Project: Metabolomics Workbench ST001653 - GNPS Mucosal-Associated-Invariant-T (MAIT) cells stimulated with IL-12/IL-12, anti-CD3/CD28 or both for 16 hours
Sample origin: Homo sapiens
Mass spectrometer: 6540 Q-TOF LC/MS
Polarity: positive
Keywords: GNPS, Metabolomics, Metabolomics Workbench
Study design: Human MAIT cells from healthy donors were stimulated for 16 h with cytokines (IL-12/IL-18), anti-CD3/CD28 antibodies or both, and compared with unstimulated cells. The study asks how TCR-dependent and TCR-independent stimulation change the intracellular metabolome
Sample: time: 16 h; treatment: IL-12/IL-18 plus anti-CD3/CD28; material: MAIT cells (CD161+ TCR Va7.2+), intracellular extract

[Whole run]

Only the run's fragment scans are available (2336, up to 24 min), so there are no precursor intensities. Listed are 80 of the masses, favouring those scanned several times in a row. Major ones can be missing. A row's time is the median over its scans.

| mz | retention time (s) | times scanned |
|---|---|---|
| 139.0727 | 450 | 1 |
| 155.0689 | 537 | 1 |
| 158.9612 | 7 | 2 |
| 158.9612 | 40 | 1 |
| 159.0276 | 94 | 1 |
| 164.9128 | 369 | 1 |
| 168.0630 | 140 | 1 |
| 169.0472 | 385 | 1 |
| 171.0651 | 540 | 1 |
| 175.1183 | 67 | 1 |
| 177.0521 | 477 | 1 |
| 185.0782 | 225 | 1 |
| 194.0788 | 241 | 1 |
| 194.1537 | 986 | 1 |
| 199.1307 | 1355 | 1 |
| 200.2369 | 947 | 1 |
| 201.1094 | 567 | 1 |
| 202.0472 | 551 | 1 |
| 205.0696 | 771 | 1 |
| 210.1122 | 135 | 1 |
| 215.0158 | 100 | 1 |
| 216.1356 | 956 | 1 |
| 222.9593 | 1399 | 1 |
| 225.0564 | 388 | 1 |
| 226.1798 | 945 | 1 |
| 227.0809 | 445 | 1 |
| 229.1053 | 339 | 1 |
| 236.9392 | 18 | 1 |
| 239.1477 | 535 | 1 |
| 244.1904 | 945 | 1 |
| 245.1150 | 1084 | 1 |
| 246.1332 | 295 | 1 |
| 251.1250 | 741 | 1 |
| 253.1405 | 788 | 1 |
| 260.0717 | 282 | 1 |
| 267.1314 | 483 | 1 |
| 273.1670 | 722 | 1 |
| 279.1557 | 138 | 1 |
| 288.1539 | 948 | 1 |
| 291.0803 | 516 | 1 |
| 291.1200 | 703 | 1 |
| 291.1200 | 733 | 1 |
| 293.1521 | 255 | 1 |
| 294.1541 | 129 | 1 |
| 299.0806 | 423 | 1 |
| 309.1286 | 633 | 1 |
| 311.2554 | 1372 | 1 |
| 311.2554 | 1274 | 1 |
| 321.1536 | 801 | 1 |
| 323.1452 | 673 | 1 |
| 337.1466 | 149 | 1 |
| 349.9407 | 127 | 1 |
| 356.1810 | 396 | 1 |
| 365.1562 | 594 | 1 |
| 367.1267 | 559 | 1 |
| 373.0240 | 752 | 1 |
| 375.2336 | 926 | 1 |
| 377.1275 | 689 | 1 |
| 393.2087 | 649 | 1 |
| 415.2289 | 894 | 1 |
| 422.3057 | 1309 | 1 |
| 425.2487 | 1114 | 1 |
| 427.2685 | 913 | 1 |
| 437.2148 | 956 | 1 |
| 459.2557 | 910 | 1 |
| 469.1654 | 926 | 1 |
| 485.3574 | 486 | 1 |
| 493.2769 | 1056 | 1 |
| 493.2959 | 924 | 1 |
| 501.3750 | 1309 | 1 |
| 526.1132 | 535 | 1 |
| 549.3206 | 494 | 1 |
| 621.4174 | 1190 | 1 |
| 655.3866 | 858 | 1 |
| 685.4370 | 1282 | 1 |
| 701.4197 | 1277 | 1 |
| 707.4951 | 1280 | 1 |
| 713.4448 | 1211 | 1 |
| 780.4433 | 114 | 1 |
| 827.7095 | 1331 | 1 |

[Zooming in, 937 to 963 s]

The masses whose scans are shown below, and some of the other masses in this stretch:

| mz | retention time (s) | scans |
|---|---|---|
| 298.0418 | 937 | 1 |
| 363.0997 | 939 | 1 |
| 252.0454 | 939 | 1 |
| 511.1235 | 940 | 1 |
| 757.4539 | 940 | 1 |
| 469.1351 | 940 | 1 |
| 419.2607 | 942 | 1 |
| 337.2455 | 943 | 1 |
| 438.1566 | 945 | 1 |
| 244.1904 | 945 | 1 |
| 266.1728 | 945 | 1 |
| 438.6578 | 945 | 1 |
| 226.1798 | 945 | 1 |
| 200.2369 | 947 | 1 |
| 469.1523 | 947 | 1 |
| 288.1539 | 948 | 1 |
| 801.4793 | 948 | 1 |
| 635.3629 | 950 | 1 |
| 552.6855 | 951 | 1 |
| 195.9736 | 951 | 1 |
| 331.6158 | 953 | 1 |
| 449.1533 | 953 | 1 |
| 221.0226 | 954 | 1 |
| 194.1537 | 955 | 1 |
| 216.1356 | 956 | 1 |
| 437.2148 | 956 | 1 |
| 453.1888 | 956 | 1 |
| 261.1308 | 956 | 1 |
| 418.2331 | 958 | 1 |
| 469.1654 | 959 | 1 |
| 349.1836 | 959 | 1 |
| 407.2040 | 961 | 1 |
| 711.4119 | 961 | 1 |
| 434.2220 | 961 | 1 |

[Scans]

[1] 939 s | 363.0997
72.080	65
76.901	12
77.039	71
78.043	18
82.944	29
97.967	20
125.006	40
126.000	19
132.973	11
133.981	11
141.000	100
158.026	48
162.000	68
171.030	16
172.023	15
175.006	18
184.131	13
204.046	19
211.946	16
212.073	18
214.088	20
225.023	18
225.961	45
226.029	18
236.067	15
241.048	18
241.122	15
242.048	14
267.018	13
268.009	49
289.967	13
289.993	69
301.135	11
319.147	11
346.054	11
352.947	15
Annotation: By mass alone: 77.039 C6H5+.

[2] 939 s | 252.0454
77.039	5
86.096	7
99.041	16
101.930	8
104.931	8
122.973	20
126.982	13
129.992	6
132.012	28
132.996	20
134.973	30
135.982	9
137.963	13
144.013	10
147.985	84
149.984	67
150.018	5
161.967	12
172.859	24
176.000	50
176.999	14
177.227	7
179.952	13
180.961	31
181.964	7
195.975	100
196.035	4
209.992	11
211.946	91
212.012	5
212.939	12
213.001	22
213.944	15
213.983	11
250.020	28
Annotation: By mass alone: 77.039 C6H5+.

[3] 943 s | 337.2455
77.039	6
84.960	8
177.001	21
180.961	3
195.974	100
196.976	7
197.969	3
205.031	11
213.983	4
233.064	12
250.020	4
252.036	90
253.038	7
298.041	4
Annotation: Ion formula probably C17H34N2NaO3+. This ion alone may not settle the call. Some main peaks are unassigned, so the spectrum may be mixed.

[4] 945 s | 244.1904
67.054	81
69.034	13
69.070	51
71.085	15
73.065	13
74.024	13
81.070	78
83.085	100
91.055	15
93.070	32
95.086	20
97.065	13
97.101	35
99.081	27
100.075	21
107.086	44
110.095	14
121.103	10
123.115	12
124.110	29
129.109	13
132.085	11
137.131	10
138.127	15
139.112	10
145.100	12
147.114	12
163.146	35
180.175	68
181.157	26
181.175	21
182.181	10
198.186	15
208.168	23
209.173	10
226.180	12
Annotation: Likely formula C13H25NO3 ([M+H]+, ion C13H26NO3+). (p = 0.94). Class: Fatty Acyls.
Ranked candidates for C13H25NO3 [M+H]+: 17% 13-amino-13-oxotridecanoic acid, NC(=O)CCCCCCCCCCCC(=O)O (in silico); 83% none of these
Peaks: 226.180: C13H24NO2+; 198.186: C12H24NO+; 180.175: C12H22N+; 139.112: C9H15O+; 107.086: C8H11+; 100.075: C5H10NO+; 99.081: C6H11O+; 97.101: C7H13+; 97.065: C6H9O+; 95.086: C7H11+; 93.070: C7H9+; 91.055: C7H7+; 83.085: C6H11+; 81.070: C6H9+; 74.024: C2H4NO2+; 73.065: C4H9O+; 71.085: C5H11+; 69.070: C5H9+; 69.034: C4H5O+; 67.054: C5H7+

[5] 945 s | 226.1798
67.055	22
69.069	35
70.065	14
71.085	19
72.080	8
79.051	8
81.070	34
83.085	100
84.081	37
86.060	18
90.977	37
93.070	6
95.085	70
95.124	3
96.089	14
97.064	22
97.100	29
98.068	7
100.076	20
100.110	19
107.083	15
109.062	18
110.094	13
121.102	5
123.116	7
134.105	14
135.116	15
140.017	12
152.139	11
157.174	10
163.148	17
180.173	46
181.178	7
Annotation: Comes out with scan 4, and together they fit one molecule, C13H25NO3, as [M+H]+ there and [M+H-H2O]+ here. So this ion is probably C13H24NO2+.
Peaks: 163.148: C12H19+; 135.116: C10H15+; 121.102: C9H13+; 100.076: C5H10NO+; 97.100: C7H13+; 97.064: C6H9O+; 95.085: C7H11+; 93.070: C7H9+; 86.060: C4H8NO+; 84.081: C5H10N+; 83.085: C6H11+; 81.070: C6H9+; 71.085: C5H11+; 70.065: C4H8N+; 67.055: C5H7+

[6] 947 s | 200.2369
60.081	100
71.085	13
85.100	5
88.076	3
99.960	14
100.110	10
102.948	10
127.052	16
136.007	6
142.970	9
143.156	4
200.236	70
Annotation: Ion formula C13H30N+; adduct and structure open. (p = 0.95). Class: Organonitrogen compounds. A better scan would help confirm this.
Peaks: 200.236: C13H30N+ precursor; 71.085: C5H11+; 60.081: C3H10N+

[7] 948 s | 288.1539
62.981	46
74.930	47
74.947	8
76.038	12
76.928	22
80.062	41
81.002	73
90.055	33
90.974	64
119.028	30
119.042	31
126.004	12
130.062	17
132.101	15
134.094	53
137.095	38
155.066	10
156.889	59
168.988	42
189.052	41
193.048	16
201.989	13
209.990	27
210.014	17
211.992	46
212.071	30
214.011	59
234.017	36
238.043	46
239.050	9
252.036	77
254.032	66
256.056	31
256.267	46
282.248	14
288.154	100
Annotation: Comes out with scan 4, and the two masses fit one molecule, C13H25NO3, as [M+H]+ there and [M+2Na-H]+ here. Going by this scan only: By mass alone: 90.055 C3H8NO2+.

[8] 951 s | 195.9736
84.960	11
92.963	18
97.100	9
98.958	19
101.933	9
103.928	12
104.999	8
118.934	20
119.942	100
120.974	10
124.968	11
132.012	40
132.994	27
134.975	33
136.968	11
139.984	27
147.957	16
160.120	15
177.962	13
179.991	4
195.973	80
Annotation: Likely inorganic or metal-containing ion. (p = 0.65)

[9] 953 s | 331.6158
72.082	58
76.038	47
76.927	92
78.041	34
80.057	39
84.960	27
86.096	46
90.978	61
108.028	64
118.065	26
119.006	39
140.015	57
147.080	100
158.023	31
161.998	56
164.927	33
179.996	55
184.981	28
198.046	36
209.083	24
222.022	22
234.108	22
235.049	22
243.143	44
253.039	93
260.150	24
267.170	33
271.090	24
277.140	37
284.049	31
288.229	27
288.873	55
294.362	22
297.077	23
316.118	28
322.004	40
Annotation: By mass alone: 118.065 C8H8N+, 86.096 C5H12N+, 72.082 C4H10N+.

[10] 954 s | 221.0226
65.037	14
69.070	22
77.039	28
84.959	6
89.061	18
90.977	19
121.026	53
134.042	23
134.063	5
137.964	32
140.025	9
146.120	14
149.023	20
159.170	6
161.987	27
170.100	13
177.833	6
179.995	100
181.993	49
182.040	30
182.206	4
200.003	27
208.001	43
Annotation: By mass alone: 89.061 C4H9O2+, 77.039 C6H5+, 69.070 C5H9+.

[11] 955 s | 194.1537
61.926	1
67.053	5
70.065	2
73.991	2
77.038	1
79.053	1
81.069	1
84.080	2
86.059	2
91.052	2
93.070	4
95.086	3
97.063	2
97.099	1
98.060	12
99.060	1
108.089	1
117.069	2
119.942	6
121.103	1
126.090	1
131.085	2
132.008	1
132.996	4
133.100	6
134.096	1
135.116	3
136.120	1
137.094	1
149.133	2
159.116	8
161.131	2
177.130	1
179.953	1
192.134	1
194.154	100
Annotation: Ion formula C12H20NO+; adduct and structure open. (p = 0.98).
Peaks: 194.154: C12H20NO+ precursor; 149.133: C11H17+; 135.116: C10H15+; 134.096: C9H12N+; 133.100: C10H13+; 131.085: C10H11+; 98.060: C5H8NO+; 95.086: C7H11+; 93.070: C7H9+; 86.059: C4H8NO+; 84.080: C5H10N+; 81.069: C6H9+; 79.053: C6H7+; 77.038: C6H5+; 70.065: C4H8N+

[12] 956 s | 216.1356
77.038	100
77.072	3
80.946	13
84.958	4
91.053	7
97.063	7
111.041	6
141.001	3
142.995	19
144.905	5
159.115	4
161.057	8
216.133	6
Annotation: Ion formula probably C12H19NNaO+. (p = 0.65). Class: Benzene and substituted derivatives.
Ranked candidates for C12H19NO [M+Na]+: 38% Etafedrine, CCN(C)C(C)C(O)c1ccccc1; 4% N,N-diethyl-2-phenoxyethanamine, CCN(CC)CCOc1ccccc1; 58% none of these
Peaks: 97.063: C4H10NaO+; 77.038: C6H5+

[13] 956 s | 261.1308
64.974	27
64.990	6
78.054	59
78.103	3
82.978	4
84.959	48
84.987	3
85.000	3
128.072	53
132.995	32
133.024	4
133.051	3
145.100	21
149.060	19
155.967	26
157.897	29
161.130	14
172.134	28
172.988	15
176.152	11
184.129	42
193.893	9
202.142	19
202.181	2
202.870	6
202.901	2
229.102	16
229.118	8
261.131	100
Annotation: By mass alone: 145.100 C11H13+, 78.054 C2H8NO2+.

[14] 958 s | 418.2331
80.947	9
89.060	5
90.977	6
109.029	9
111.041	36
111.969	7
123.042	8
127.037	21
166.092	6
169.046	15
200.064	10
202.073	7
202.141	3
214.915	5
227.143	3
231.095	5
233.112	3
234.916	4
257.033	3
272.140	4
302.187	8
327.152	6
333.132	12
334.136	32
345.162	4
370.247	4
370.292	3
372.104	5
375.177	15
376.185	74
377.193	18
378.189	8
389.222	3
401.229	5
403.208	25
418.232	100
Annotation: By mass alone: 109.029 C6H5O2+, 89.060 C4H9O2+.

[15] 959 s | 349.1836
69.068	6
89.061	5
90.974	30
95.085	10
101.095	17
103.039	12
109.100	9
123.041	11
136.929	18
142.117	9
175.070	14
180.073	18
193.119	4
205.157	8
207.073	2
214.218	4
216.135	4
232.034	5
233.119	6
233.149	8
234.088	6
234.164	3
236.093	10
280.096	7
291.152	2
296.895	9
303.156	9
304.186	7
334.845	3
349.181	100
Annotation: By mass alone: 103.039 C4H7O3+, 95.085 C7H11+.

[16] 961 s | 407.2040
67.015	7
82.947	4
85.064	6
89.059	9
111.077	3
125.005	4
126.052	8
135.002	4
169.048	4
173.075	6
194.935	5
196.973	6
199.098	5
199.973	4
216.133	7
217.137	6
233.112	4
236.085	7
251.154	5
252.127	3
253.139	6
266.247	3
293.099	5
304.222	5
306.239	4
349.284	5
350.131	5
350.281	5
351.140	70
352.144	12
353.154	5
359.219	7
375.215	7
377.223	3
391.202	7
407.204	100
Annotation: Ion formula probably C20H32NaO7+. (p = 0.63).
Peaks: 407.204: C20H32NaO7+ precursor; 351.140: C16H24NaO7+; 293.099: C13H18NaO6+; 111.077: C5H12NaO+; 85.064: C5H9O+; 67.015: C2H4NaO+

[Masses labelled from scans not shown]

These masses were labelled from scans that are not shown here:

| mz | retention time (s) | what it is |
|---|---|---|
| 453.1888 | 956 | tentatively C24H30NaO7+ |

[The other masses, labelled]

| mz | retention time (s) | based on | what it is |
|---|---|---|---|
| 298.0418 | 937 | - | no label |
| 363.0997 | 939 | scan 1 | no label |
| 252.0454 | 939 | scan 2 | no label |
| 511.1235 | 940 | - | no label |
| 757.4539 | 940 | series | probably an ethoxylated polymer, one of a series 44.026 Da apart in neutral mass |
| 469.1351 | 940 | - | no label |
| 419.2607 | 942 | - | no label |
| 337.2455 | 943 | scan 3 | tentatively C17H34N2NaO3+ (the spectrum may be mixed) |
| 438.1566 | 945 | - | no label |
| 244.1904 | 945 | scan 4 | probably C13H25NO3 [M+H]+ |
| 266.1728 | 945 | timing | probably [M+Na]+ of the molecule that gives 244.1904 (C13H25NO3) |
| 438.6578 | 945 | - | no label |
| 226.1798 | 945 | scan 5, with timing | probably [M+H-H2O]+ of the molecule that gives 244.1904 (C13H25NO3) |
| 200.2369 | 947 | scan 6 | probably C13H30N+ |
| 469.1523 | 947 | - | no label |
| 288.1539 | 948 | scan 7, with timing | probably [M+2Na-H]+ of the molecule that gives 244.1904 (C13H25NO3) |
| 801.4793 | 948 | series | probably an ethoxylated polymer, one of a series 44.026 Da apart in neutral mass |
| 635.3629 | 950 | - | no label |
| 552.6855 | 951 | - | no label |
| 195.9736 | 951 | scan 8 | probably an inorganic or metal-containing ion |
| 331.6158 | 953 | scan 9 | no label |
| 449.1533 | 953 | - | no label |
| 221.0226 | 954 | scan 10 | no label |
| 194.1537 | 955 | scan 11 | C12H20NO+ |
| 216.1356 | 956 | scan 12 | tentatively C12H19NNaO+ |
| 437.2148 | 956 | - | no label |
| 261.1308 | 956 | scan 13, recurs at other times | no label (perhaps background, or a peak's tail) |
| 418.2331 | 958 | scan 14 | no label |
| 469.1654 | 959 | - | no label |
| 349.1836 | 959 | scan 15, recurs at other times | no label (perhaps background, or a peak's tail) |
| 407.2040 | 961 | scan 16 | tentatively C20H32NaO7+ |
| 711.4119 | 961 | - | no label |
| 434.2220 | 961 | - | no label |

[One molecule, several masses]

- At 945 s, 4 masses probably come from one molecule, C13H25NO3: 244.1904 [M+H]+, 266.1728 [M+Na]+, 226.1798 [M+H-H2O]+ and 288.1539 [M+2Na-H]+.